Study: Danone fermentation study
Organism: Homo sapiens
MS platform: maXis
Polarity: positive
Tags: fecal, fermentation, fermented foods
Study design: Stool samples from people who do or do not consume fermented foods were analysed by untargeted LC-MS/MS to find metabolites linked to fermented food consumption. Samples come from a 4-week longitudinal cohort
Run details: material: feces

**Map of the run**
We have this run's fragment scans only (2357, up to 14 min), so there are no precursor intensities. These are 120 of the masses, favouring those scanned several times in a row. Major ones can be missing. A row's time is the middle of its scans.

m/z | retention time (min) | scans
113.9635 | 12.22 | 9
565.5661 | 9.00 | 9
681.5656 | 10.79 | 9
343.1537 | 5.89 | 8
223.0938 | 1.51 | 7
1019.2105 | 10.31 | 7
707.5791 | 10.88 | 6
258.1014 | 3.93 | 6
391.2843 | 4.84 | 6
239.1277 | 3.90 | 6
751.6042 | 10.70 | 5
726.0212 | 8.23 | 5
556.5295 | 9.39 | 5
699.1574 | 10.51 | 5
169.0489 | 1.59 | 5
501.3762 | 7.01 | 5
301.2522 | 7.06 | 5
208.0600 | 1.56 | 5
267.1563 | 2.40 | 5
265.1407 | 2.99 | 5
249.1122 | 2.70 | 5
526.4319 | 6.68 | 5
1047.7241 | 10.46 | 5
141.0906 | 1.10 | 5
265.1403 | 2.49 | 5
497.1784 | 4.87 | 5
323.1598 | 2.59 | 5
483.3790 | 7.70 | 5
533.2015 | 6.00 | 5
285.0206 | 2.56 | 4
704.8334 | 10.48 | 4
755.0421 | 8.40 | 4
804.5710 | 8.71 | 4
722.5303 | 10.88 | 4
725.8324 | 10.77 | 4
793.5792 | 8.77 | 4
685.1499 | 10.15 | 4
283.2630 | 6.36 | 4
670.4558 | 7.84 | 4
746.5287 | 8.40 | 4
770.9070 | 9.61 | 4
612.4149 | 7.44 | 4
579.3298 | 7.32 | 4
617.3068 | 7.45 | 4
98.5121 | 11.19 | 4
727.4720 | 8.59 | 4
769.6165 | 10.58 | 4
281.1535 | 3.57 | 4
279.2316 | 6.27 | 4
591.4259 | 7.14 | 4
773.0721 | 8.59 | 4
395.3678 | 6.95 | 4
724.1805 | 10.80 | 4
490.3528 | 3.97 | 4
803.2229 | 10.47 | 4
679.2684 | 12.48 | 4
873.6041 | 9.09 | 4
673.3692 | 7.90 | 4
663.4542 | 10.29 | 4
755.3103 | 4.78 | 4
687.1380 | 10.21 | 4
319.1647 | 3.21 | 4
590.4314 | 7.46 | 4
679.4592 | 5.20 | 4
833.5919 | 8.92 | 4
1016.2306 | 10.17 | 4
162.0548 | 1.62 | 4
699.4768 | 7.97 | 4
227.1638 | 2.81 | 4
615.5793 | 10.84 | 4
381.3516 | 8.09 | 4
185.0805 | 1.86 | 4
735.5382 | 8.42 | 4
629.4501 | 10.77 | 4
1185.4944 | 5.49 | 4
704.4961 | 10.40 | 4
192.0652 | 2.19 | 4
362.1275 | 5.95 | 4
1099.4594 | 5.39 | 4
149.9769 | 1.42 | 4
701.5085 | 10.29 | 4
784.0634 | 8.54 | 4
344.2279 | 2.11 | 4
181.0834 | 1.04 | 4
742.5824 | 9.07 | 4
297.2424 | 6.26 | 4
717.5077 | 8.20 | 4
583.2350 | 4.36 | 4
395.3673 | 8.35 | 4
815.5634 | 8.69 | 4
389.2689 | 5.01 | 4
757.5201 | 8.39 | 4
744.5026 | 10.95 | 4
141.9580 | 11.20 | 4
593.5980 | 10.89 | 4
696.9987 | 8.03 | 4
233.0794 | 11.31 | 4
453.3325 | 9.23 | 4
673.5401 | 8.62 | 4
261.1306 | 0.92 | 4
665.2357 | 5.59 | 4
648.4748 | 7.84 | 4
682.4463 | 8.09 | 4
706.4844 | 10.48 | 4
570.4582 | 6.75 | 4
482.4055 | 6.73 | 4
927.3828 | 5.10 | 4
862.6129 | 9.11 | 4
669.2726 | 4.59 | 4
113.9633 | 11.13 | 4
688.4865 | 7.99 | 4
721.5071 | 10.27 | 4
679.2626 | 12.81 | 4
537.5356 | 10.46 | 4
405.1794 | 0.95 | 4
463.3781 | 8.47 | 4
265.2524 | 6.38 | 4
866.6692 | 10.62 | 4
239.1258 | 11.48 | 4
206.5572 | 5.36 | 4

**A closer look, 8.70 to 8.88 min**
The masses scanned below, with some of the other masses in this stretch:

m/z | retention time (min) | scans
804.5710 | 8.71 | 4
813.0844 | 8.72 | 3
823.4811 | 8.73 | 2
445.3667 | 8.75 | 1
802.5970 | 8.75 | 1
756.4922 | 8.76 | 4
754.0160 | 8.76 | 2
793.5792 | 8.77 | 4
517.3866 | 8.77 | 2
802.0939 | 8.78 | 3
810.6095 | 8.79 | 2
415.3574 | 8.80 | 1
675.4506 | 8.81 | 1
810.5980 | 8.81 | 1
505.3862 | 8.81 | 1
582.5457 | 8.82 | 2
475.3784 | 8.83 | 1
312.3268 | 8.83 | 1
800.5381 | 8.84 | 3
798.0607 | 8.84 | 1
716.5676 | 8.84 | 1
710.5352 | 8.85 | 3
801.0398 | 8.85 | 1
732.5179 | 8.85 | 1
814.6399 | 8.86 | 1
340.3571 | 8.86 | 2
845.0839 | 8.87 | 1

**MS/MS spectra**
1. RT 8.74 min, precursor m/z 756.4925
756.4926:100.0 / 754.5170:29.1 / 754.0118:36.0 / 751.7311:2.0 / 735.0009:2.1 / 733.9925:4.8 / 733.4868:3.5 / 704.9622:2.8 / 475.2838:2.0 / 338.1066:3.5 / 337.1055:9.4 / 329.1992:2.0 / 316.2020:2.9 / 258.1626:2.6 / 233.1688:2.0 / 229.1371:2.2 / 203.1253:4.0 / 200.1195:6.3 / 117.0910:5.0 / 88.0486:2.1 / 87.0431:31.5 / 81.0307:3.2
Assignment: Low-mass fragments fit 117.0910 C6H13O2+, 87.0431 C4H7O2+.

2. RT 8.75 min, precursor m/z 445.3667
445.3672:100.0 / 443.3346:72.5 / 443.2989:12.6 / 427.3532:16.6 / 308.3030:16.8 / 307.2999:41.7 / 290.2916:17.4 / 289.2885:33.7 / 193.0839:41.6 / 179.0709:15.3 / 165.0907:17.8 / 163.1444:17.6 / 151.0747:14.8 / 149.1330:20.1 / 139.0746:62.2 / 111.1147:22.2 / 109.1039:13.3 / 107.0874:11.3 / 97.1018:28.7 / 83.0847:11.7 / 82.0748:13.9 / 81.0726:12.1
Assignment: Tentative composition C29H49O3+. A better scan would help confirm this.

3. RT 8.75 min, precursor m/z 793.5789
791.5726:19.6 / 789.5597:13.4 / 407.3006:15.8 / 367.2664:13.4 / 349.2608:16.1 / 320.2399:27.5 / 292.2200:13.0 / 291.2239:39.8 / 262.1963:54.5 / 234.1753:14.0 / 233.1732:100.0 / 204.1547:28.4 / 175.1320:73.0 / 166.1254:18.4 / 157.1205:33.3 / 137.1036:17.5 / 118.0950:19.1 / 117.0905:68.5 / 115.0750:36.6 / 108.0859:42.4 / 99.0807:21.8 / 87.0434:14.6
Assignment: Low-mass fragments fit 99.0807 C6H11O+, 87.0434 C4H7O2+.

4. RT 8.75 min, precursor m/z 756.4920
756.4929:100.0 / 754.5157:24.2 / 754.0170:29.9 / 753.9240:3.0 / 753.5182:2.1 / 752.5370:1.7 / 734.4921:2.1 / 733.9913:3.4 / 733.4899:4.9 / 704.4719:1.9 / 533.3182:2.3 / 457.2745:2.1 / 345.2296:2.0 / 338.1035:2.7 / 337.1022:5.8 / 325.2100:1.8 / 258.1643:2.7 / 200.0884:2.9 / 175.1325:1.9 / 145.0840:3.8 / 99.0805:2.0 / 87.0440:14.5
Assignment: Low-mass fragments fit 99.0805 C6H11O+, 87.0440 C4H7O2+.

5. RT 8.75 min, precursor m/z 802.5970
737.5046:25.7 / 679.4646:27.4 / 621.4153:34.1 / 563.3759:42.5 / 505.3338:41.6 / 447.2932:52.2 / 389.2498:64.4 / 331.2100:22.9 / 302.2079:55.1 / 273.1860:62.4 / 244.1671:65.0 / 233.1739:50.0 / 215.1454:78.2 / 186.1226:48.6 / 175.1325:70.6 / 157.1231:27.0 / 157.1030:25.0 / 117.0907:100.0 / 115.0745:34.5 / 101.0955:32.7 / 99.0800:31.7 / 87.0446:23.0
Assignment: Low-mass fragments fit 117.0907 C6H13O2+, 87.0446 C4H7O2+.

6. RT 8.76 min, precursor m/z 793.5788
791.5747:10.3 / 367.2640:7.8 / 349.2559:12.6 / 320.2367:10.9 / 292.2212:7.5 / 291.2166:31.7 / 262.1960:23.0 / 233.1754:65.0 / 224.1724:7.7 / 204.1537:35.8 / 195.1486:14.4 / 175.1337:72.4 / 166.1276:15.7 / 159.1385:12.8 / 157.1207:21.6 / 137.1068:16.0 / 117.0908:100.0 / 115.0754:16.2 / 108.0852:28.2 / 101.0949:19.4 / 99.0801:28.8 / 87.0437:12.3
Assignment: Low-mass fragments fit 137.1068 C8H13N2+, 117.0908 C6H13O2+, 115.0754 C6H11O2+, 87.0437 C4H7O2+.

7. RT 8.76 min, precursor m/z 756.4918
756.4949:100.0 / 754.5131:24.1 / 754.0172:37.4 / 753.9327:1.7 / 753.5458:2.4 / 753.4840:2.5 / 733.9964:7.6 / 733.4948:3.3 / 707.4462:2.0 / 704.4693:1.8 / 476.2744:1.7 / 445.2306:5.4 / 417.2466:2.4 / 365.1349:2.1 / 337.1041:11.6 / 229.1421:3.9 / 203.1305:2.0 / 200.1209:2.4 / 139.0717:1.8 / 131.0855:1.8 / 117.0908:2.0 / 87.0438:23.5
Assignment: Low-mass fragments fit 117.0908 C6H13O2+, 87.0438 C4H7O2+.

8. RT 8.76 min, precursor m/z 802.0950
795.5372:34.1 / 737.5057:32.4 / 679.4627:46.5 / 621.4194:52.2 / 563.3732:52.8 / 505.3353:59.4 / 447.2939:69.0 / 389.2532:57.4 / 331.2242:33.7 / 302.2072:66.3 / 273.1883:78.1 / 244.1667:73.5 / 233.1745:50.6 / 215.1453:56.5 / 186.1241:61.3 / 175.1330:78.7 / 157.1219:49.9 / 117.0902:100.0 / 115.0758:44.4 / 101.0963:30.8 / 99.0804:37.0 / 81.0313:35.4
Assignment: Low-mass fragments fit 157.1219 C9H17O2+, 115.0758 C6H11O2+, 101.0963 C6H13O+, 99.0804 C6H11O+.

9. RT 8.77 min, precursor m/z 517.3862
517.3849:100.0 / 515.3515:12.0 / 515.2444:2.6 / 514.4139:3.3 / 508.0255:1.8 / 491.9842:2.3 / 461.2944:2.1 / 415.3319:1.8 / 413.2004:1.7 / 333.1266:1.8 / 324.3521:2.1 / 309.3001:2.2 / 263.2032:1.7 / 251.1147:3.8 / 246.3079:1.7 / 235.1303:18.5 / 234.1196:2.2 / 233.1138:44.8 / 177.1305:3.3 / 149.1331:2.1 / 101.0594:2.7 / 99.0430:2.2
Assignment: C30H54NaO5+; most likely C30H54O5 as [M+Na]+. No structure assigned. A better scan would help confirm this. Confidence 0.82.
Annotated peaks:
- m/z 517.3849 C30H54NaO5+ precursor
- m/z 235.1303 C12H20NaO3+
- m/z 233.1138 C12H18NaO3+
- m/z 101.0594 C5H9O2+
- m/z 99.0430 C5H7O2+

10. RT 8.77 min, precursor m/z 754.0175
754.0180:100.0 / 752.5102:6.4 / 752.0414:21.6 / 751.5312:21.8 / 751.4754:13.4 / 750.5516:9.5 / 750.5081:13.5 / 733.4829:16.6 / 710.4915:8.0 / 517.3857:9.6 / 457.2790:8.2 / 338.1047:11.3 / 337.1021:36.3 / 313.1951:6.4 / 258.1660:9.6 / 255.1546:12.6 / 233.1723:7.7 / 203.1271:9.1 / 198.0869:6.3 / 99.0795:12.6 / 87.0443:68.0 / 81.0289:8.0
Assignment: Low-mass fragments fit 87.0443 C4H7O2+.

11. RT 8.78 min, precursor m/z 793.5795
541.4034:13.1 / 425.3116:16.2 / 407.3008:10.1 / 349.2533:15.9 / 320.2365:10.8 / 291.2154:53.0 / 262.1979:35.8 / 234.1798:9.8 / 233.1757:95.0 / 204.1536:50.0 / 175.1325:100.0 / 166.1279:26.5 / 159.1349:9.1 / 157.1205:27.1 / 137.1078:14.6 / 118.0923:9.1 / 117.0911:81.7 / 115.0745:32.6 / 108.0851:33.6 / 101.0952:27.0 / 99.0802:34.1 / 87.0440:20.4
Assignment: Low-mass fragments fit 137.1078 C8H13N2+, 117.0911 C6H13O2+, 99.0802 C6H11O+, 87.0440 C4H7O2+.

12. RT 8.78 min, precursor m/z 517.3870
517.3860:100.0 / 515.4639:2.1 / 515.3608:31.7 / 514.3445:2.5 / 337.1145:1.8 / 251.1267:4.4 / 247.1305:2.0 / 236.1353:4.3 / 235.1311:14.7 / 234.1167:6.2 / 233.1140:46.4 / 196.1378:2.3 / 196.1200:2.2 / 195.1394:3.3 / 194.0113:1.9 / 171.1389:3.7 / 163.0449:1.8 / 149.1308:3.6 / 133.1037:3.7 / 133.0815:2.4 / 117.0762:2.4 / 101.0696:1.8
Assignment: C30H54NaO5+; most likely C30H54O5 as [M+Na]+. No structure assigned. A better scan would help confirm this. Confidence 0.78.
Annotated peaks:
- m/z 517.3860 C30H54NaO5+ precursor
- m/z 251.1267 C14H19O4+
- m/z 247.1305 C13H20NaO3+
- m/z 233.1140 C12H18NaO3+

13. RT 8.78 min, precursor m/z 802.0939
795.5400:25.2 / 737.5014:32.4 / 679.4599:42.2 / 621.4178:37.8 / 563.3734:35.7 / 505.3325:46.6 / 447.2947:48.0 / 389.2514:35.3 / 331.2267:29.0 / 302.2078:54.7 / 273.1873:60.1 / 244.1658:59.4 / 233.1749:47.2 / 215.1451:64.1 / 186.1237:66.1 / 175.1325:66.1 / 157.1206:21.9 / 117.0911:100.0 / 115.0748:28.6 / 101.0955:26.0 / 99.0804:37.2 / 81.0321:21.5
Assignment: Low-mass fragments fit 117.0911 C6H13O2+, 99.0804 C6H11O+.

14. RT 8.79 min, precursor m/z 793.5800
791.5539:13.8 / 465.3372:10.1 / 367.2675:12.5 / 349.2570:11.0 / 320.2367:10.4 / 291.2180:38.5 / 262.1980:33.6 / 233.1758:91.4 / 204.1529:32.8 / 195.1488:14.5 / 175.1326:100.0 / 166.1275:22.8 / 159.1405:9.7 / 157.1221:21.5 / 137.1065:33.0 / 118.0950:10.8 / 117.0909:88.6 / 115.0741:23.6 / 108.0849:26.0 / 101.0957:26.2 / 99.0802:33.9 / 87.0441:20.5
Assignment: Low-mass fragments fit 157.1221 C9H17O2+, 137.1065 C8H13N2+, 117.0909 C6H13O2+, 99.0802 C6H11O+, 87.0441 C4H7O2+.

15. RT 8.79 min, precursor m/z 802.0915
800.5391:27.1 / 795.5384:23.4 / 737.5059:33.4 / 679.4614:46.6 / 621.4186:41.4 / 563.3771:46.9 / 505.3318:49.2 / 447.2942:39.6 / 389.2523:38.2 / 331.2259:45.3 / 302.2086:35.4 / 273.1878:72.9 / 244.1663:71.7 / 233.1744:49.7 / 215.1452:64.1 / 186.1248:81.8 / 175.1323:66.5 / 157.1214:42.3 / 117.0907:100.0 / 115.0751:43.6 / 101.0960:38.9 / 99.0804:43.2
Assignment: Low-mass fragments fit 115.0751 C6H11O2+, 101.0960 C6H13O+, 99.0804 C6H11O+.

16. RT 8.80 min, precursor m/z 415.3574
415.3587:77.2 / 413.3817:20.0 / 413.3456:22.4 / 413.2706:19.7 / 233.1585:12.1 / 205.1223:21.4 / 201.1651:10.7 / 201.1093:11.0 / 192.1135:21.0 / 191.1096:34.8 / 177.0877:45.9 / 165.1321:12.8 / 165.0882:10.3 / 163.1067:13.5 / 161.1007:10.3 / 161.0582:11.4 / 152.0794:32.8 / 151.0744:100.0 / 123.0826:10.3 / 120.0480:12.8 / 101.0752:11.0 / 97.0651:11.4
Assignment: Low-mass fragments fit 163.1067 C6H15N2O3+, 97.0651 C6H9O+.

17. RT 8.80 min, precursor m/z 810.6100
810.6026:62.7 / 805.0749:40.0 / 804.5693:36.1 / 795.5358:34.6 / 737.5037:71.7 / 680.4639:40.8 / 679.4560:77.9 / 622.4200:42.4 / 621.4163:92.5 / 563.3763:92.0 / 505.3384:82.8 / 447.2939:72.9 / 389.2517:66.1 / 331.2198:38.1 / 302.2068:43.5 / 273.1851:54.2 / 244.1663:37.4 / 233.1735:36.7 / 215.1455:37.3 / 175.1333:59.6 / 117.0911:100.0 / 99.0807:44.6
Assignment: Low-mass fragments fit 117.0911 C6H13O2+, 99.0807 C6H11O+.

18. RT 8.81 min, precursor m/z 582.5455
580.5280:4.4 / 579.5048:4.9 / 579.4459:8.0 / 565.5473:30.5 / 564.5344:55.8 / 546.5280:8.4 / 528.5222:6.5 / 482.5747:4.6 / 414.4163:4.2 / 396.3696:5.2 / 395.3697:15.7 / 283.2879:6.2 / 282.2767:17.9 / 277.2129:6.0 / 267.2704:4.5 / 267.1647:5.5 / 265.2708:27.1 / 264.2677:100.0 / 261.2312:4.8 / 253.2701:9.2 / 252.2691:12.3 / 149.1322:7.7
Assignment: Tentatively the lipid Cer 36:1;O3 (C36H71NO4, [M+H]+). A better scan would help confirm this. Confidence 0.69.
Annotated peaks:
- m/z 564.5344 C36H70NO3+ (loss of H2O)
- m/z 264.2677 C18H34N+
- m/z 252.2691 C17H34N+
- m/z 149.1322 C11H17+

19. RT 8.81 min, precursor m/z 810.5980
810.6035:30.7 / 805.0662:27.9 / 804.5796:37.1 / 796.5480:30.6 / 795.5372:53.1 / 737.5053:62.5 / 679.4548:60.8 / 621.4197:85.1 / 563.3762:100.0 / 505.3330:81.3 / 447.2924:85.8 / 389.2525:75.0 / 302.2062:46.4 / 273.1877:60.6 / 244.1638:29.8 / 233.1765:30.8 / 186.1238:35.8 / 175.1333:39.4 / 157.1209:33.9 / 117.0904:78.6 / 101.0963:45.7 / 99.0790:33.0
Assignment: Low-mass fragments fit 101.0963 C6H13O+.

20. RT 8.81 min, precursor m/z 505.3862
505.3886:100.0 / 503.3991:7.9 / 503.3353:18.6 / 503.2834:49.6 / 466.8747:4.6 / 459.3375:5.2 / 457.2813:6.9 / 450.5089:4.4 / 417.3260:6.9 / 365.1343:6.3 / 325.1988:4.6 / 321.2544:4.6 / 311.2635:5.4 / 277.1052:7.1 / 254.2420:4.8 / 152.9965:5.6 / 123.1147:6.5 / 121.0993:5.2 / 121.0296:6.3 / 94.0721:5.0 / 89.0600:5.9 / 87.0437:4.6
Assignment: Low-mass fragments fit 89.0600 C4H9O2+, 87.0437 C4H7O2+.

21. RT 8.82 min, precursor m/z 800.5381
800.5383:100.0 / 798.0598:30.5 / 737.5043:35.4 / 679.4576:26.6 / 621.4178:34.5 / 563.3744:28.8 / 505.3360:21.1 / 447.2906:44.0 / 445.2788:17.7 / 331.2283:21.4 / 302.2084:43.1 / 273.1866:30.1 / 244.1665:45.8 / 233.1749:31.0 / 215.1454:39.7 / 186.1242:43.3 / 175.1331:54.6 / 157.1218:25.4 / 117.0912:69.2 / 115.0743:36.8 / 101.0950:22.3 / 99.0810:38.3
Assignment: Tentative composition C43H79NO10P+. A better scan would help confirm this. Confidence 0.70.
Annotated peaks:
- m/z 800.5383 C43H79NO10P+ precursor
- m/z 679.4576 C38H66NO7P+•
- m/z 447.2906 C26H42NO3P+•
- m/z 331.2283 C24H29N+•
- m/z 233.1749 C12H25O4+
- m/z 175.1331 C9H19O3+
- m/z 157.1218 C9H17O2+
- m/z 117.0912 C6H13O2+
- m/z 115.0743 C6H11O2+
- m/z 101.0950 C6H13O+
- m/z 99.0810 C6H11O+

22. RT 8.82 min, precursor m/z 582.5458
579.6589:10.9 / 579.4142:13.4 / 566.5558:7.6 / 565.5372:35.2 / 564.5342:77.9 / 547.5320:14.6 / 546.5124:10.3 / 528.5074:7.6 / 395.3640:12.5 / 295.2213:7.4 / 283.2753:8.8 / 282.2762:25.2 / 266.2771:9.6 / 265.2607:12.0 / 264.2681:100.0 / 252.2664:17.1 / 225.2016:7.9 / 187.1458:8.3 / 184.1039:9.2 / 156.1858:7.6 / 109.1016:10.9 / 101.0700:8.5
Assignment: Probably Cer 36:1;O3, C36H71NO4, as [M+H]+. Confidence 0.75.
Annotated peaks:
- m/z 564.5342 C36H70NO3+ (loss of H2O)
- m/z 264.2681 C18H34N+
- m/z 109.1016 C8H13+

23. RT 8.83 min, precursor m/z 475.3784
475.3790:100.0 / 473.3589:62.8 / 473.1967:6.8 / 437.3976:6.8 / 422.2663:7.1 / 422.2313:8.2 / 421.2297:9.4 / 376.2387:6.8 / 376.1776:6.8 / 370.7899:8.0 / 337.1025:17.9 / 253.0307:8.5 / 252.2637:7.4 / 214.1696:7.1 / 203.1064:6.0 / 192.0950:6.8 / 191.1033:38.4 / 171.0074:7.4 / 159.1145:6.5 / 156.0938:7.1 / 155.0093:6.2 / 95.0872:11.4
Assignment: Tentative composition C30H51O4+.

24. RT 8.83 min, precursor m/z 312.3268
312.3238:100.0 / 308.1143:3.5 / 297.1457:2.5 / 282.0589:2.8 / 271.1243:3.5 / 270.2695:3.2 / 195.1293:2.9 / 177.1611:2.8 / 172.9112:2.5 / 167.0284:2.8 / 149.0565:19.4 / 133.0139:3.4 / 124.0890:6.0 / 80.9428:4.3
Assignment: Tentative composition C20H42NO+. A better scan would help confirm this.

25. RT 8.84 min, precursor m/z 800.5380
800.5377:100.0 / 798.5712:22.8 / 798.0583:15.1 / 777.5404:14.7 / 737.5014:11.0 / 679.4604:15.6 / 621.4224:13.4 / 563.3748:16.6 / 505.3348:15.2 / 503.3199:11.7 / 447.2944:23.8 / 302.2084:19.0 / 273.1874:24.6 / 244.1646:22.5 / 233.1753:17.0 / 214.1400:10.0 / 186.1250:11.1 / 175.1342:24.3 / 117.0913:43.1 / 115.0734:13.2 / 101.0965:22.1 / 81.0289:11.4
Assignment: Tentative composition C43H79NO10P+. A better scan would help confirm this.

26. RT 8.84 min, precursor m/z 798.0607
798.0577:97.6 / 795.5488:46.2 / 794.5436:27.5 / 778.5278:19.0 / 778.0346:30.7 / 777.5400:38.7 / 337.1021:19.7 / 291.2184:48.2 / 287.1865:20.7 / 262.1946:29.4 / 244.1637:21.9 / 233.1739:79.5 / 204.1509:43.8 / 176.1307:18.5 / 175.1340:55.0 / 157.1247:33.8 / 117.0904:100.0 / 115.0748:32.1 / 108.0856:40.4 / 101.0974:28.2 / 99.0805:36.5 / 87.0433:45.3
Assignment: Low-mass fragments fit 99.0805 C6H11O+, 87.0433 C4H7O2+.

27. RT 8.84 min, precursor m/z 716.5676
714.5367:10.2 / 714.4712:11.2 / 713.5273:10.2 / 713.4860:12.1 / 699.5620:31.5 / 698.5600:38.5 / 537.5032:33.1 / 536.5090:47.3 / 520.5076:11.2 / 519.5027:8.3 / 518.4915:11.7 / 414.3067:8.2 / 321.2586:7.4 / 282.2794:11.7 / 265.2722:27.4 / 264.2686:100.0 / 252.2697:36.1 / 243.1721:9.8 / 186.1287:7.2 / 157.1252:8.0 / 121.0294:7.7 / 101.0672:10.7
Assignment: Composition C40H78NO9+; not identified further. A better scan would help confirm this.

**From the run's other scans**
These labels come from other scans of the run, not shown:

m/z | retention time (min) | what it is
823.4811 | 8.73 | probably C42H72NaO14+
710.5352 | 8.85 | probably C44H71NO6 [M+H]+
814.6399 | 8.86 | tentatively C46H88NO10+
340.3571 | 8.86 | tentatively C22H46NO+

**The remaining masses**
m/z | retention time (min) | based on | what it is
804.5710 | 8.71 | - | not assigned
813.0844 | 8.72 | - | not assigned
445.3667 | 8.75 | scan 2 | tentatively C29H49O3+
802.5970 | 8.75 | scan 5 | not assigned
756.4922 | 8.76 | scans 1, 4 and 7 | not assigned
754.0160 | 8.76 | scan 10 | not assigned
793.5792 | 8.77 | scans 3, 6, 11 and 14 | not assigned
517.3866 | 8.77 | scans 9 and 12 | probably C30H54O5 [M+Na]+
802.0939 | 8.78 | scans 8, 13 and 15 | not assigned
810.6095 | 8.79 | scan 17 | not assigned
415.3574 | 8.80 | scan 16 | not assigned
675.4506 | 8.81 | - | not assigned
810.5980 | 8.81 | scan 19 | not assigned
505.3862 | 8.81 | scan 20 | not assigned
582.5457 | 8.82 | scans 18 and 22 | likely Cer 36:1;O3, C36H71NO4 [M+H]+
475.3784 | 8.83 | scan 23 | tentatively C30H51O4+
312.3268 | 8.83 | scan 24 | tentatively C20H42NO+
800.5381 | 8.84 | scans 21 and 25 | tentatively C43H79NO10P+
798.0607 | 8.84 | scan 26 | not assigned
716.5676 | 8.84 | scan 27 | probably C40H78NO9+
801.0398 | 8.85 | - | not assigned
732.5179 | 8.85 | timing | probably [M+Na]+ of the molecule that gives 710.5352 (C44H71NO6)
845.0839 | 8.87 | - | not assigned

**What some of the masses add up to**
- At 8.85 min, 2 masses probably come from one molecule, C44H71NO6: 710.5352 [M+H]+ and 732.5179 [M+Na]+.